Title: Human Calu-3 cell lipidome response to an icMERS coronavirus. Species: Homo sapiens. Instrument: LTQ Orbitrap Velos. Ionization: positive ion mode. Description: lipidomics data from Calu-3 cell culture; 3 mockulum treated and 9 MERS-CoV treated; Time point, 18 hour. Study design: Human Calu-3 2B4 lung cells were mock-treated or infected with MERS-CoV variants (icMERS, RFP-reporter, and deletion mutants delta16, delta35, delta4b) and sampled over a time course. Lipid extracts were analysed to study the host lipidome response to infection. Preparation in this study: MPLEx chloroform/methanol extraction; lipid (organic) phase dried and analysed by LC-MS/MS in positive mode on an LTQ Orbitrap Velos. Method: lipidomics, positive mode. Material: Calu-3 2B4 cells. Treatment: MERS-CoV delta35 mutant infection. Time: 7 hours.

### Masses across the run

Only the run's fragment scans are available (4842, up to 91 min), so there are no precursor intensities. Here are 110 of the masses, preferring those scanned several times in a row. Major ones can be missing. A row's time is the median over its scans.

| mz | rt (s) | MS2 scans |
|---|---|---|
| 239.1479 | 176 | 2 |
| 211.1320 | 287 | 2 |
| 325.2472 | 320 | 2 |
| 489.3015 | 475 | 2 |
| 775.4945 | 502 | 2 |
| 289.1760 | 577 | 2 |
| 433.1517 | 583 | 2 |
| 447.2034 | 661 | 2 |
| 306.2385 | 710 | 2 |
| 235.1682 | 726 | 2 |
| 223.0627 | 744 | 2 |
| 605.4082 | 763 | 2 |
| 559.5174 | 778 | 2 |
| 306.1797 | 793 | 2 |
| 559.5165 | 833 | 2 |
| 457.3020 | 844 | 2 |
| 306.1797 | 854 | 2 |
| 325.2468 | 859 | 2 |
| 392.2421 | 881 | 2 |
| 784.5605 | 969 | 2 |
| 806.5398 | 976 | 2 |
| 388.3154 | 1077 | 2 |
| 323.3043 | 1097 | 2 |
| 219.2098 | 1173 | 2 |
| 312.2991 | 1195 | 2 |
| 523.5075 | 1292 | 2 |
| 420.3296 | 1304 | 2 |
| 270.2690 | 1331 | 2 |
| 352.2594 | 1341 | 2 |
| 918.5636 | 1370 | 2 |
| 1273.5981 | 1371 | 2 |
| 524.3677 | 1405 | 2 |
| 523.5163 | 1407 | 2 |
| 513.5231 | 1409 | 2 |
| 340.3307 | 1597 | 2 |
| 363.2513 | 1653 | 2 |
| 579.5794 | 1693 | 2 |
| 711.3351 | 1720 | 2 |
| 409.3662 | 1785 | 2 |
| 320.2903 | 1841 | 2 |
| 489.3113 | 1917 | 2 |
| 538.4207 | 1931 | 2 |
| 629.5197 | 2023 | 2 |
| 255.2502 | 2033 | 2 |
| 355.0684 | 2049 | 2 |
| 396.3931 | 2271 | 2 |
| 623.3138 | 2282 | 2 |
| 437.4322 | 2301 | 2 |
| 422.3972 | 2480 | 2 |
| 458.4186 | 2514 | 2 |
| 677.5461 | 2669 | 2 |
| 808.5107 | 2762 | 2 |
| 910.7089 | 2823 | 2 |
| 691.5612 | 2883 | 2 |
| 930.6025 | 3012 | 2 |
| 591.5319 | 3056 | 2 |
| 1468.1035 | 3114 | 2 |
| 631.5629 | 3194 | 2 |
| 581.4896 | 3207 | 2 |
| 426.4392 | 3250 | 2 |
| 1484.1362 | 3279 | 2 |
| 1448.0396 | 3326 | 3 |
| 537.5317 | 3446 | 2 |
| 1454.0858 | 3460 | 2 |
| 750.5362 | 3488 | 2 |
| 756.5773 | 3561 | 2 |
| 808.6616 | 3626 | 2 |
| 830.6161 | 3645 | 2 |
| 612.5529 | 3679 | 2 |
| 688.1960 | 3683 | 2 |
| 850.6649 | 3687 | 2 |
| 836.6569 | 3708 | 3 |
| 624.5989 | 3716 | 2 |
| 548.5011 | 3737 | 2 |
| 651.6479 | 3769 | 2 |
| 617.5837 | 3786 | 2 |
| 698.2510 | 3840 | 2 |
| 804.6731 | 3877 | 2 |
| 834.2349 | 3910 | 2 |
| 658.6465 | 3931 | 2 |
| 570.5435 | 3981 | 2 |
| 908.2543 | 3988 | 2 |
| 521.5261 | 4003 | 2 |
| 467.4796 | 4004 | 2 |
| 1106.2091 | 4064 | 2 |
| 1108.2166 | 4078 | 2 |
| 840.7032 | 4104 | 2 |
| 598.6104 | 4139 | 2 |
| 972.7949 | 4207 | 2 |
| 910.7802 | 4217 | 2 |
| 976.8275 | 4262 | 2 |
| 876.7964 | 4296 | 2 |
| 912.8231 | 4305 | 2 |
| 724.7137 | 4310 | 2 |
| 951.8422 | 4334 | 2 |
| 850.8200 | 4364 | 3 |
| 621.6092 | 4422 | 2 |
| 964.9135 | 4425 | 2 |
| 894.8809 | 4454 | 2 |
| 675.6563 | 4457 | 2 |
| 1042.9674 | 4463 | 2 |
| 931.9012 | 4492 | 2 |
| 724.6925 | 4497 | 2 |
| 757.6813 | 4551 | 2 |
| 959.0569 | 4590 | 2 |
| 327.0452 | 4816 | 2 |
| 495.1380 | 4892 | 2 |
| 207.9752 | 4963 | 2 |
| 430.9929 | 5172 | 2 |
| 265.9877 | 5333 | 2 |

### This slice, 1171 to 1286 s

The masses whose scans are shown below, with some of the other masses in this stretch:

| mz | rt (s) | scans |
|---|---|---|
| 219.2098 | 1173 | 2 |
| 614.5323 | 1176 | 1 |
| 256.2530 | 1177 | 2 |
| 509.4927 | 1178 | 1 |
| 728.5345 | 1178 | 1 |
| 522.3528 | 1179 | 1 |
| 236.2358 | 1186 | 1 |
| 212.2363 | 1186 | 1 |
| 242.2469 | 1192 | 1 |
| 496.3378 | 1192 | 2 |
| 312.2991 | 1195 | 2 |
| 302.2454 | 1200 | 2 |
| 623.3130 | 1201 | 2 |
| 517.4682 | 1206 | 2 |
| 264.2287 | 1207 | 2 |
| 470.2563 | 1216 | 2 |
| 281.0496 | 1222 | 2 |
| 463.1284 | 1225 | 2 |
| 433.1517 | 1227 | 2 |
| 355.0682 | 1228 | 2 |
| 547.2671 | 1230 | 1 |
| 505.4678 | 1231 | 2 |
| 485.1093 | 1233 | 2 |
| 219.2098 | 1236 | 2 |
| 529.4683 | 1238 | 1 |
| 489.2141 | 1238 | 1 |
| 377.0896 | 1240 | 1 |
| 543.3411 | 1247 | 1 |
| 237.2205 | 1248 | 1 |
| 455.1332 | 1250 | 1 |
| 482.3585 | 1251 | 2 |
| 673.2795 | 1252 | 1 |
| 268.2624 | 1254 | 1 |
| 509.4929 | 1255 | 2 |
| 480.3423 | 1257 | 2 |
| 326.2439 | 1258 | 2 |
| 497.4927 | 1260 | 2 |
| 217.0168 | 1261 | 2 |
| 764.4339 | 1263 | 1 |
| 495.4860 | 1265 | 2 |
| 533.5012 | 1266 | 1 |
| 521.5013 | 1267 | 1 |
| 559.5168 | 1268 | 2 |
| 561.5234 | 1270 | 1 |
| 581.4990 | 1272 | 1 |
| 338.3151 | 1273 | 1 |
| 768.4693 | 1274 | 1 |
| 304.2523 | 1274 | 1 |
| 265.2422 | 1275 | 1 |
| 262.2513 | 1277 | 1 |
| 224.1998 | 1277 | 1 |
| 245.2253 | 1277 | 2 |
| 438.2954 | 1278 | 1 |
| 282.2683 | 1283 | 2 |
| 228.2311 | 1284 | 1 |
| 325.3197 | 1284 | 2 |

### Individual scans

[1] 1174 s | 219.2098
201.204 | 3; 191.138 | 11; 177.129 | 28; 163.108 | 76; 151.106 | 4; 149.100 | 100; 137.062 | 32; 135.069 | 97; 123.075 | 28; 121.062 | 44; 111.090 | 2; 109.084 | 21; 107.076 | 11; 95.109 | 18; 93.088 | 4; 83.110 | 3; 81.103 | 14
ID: Composition C16H27+; not identified further. A better scan would help confirm this. Some main peaks are unassigned, so the spectrum may be mixed.

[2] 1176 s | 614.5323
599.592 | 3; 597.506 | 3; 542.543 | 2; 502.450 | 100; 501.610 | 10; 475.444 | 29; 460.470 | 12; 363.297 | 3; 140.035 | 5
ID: Ion formula probably C36H72NO6+. A better scan would help confirm this.

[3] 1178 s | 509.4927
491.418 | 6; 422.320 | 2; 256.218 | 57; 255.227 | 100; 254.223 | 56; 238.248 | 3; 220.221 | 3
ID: Ion formula probably C32H63N2O2+. What was isolated is the M+2 isotope of that ion.

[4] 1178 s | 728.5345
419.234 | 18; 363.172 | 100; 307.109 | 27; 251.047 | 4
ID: Candidate ion formulas, none certain: C44H75NO5P+, score 0.29. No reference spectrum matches.

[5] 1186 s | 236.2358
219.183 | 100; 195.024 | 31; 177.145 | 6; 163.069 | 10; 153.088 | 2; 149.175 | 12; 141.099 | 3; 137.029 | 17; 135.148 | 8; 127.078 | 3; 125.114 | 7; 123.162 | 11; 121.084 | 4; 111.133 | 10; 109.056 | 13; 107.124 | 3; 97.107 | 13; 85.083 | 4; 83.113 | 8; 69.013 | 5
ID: Ion formula probably C16H30N+. A better scan would help confirm this. Some main peaks are unassigned, so the spectrum may be mixed.

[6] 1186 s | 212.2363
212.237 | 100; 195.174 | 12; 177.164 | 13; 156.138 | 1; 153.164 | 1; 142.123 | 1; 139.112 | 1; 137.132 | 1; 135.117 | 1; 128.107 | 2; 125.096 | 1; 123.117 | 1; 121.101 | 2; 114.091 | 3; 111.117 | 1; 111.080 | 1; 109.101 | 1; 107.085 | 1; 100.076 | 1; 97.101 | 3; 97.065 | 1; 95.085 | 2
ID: By mass alone: 153.164 C11H21+, 111.117 C8H15+, 97.101 C7H13+. Formula: undetermined. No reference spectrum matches.

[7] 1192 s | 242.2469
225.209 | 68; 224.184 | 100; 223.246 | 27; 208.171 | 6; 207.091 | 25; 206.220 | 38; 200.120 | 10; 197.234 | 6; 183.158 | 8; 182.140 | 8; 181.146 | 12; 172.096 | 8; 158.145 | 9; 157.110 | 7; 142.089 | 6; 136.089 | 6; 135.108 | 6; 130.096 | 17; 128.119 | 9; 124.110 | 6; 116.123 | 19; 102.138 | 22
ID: Ion formula probably C15H32NO+. A better scan would help confirm this. Some main peaks are unassigned, so the spectrum may be mixed.

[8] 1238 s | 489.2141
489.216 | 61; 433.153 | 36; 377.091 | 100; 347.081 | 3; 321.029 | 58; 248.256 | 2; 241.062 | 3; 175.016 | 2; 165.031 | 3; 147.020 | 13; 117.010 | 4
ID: Losses from the precursor: C4H8 to 433.153. Candidate ion formulas, none certain: C23H39O7P2+, score 0.38; C28H35NaO4P+, score 0.10. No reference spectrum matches.

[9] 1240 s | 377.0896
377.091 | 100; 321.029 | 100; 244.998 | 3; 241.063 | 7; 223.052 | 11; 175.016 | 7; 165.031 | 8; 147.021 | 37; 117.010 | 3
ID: Reads as metal adduct ion.

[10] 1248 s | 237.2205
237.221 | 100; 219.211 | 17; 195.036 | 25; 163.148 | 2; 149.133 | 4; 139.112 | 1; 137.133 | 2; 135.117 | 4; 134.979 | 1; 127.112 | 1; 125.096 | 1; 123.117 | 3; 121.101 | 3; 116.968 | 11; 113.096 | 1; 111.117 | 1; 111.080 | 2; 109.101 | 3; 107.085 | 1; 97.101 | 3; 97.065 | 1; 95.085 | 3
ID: Composition C16H29O+; not identified further.
Peak formulas, by exact mass: 95.085 C7H11+; 97.065 C6H9O+; 97.101 C7H13+; 109.101 C8H13+; 111.080 C7H11O+; 111.117 C8H15+; 121.101 C9H13+; 123.117 C9H15+; 125.096 C8H13O+; 135.117 C10H15+; 137.133 C10H17+; 139.112 C9H15O+ (loss of C7H14); 149.133 C11H17+ (loss of C5H12O); 163.148 C12H19+ (loss of C4H10O); 219.211 C16H27+ (loss of H2O); 237.221 C16H29O+ (precursor)

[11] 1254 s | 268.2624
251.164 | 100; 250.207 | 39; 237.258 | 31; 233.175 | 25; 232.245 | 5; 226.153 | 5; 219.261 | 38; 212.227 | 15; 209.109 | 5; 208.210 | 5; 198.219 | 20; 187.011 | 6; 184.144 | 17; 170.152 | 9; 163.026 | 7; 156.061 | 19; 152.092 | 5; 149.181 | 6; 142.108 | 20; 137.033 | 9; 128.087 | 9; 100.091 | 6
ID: Ion formula probably C17H34NO+. Some main peaks are unassigned, so the spectrum may be mixed.

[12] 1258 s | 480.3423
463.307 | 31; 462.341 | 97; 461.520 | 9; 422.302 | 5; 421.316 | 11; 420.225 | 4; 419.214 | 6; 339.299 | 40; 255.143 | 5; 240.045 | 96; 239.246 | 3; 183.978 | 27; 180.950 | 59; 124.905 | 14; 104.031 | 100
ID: Ion formula probably C24H51NO6P+. A better scan would help confirm this.

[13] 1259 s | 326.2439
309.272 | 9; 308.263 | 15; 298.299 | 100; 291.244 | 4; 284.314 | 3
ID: Composition C20H33NNaO+; not identified further. This ion alone may not settle the call. Some main peaks are unassigned, so the spectrum may be mixed.

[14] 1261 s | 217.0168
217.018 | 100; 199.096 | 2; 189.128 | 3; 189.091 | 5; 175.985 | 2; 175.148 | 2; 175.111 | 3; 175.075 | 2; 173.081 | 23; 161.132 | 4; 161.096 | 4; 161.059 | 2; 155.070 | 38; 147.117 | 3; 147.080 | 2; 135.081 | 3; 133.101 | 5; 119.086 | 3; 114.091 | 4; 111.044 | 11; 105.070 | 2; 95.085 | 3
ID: Formula: undetermined. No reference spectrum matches.

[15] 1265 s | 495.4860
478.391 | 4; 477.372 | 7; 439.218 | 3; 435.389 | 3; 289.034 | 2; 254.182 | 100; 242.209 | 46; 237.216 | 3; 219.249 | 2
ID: Ion formula probably C31H63N2O2+. A better scan would help confirm this. Some main peaks are unassigned, so the spectrum may be mixed.

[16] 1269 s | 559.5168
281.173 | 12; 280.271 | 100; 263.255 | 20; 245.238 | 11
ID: Composition C36H67N2O2+; not identified further. A better scan would help confirm this. Some main peaks are unassigned, so the spectrum may be mixed.

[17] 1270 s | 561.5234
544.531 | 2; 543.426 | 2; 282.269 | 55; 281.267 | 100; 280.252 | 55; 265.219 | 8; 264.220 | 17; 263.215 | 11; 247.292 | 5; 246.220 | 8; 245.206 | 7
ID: Ion formula probably C36H67N2O2+. What was isolated is the M+2 isotope of that ion.

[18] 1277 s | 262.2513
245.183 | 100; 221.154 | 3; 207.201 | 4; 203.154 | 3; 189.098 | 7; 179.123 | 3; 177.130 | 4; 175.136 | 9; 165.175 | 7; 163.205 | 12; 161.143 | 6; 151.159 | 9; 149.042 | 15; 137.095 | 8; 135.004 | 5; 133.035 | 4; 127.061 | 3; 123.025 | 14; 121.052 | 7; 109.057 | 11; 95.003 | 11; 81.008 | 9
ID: Ion formula probably C18H32N+. A better scan would help confirm this. Some main peaks are unassigned, so the spectrum may be mixed.

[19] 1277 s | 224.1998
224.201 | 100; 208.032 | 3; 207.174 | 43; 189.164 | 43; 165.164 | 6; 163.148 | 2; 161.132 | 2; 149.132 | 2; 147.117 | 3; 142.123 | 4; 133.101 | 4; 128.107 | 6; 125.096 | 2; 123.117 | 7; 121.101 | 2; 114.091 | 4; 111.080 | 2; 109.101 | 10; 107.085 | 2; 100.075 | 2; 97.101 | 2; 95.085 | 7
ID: Tentatively the lipid FA 14:2 amide (C14H25NO, [M+H]+).
Peak formulas, by exact mass: 95.085 C7H11+; 97.101 C7H13+; 100.075 C5H10NO+; 107.085 C8H11+; 109.101 C8H13+; 111.080 C7H11O+; 114.091 C6H12NO+; 121.101 C9H13+; 123.117 C9H15+; 125.096 C8H13O+ (loss of C6H13N); 128.107 C7H14NO+ (loss of C7H12); 142.123 C8H16NO+ (loss of C6H10); 147.117 C11H15+; 149.132 C11H17+ (loss of C3H9NO); 161.132 C12H17+; 163.148 C12H19+ (loss of C2H7NO); 165.164 C12H21+ (loss of C2H5NO); 189.164 C14H21+ (loss of H2O + NH3); 207.174 C14H23O+ (loss of NH3); 224.201 C14H26NO+ (precursor)

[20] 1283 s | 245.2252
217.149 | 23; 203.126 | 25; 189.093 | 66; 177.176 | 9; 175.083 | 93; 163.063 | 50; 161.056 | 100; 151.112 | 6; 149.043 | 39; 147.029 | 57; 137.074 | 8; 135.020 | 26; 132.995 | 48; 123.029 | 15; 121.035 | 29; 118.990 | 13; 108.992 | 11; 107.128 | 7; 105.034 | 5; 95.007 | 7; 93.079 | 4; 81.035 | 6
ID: Ion formula probably C18H29+. This ion alone may not settle the call. Some main peaks are unassigned, so the spectrum may be mixed.

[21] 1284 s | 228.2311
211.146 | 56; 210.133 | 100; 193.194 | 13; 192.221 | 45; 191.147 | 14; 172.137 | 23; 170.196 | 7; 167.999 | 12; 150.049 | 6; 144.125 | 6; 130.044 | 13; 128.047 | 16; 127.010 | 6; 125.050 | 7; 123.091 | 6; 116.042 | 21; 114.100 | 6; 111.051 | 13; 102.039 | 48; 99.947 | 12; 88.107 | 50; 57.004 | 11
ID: Ion formula probably C14H30NO+. Some main peaks are unassigned, so the spectrum may be mixed.

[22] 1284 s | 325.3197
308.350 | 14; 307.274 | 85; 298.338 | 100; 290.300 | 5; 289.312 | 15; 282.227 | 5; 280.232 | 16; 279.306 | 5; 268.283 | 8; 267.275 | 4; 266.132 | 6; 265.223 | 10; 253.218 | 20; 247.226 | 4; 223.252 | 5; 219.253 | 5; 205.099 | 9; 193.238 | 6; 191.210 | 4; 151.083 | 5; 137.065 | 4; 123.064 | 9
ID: Ion formula probably C20H41N2O+. A better scan would help confirm this. Some main peaks are unassigned, so the spectrum may be mixed.

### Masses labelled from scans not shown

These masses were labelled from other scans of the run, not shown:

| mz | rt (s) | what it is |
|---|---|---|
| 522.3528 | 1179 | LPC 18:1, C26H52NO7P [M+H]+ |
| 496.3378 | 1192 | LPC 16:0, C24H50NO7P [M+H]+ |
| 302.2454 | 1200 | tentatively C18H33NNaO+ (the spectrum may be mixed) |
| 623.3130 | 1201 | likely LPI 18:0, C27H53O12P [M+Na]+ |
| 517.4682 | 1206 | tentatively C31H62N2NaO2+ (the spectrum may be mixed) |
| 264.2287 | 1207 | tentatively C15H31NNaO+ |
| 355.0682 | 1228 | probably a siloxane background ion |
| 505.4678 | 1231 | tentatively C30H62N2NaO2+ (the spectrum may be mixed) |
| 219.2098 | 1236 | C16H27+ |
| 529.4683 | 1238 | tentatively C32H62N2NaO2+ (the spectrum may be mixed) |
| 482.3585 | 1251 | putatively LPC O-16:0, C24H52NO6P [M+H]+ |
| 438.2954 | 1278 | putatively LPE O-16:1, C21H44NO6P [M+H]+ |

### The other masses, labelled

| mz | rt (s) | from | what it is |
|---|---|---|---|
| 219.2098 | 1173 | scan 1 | probably C16H27+ (the spectrum may be mixed) |
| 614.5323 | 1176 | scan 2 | tentatively C36H72NO6+ |
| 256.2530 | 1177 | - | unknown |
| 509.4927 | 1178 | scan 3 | perhaps an isotope peak of C32H63N2O2+ |
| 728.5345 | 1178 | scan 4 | unknown |
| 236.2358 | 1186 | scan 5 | tentatively C16H30N+ (the spectrum may be mixed) |
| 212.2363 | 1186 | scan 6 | unknown |
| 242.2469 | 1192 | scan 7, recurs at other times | tentatively C15H32NO+ (the spectrum may be mixed) (perhaps background, or a peak's tail) |
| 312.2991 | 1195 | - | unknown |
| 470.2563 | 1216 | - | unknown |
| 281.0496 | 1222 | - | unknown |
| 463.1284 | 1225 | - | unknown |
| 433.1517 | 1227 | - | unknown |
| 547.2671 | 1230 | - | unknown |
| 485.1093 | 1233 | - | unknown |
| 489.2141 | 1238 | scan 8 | unknown |
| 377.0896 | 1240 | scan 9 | probably a metal adduct ion |
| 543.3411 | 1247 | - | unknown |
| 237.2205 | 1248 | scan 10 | C16H29O+ |
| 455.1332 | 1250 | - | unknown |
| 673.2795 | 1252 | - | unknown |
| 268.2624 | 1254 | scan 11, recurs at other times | tentatively C17H34NO+ (the spectrum may be mixed) (perhaps background, or a peak's tail) |
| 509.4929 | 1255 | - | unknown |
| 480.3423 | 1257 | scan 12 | tentatively C24H51NO6P+ |
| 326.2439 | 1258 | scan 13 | probably C20H33NNaO+ (the spectrum may be mixed) |
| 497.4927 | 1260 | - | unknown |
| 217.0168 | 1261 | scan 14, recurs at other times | unknown (perhaps background, or a peak's tail) |
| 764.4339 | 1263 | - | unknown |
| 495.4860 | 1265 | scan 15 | tentatively C31H63N2O2+ (the spectrum may be mixed) |
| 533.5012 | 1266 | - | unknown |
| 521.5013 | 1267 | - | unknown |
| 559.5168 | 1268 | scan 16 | probably C36H67N2O2+ (the spectrum may be mixed) |
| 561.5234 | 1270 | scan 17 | perhaps an isotope peak of C36H67N2O2+ |
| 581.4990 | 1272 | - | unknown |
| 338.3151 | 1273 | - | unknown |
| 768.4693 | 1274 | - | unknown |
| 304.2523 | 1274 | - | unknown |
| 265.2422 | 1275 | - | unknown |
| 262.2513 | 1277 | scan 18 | tentatively C18H32N+ (the spectrum may be mixed) |
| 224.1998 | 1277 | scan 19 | tentatively FA 14:2 amide, C14H25NO [M+H]+ |
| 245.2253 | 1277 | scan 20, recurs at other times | tentatively C18H29+ (the spectrum may be mixed) (perhaps background, or a peak's tail) |
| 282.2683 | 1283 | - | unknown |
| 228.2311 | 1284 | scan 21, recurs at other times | tentatively C14H30NO+ (the spectrum may be mixed) (perhaps background, or a peak's tail) |
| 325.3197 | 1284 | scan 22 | tentatively C20H41N2O+ (the spectrum may be mixed) |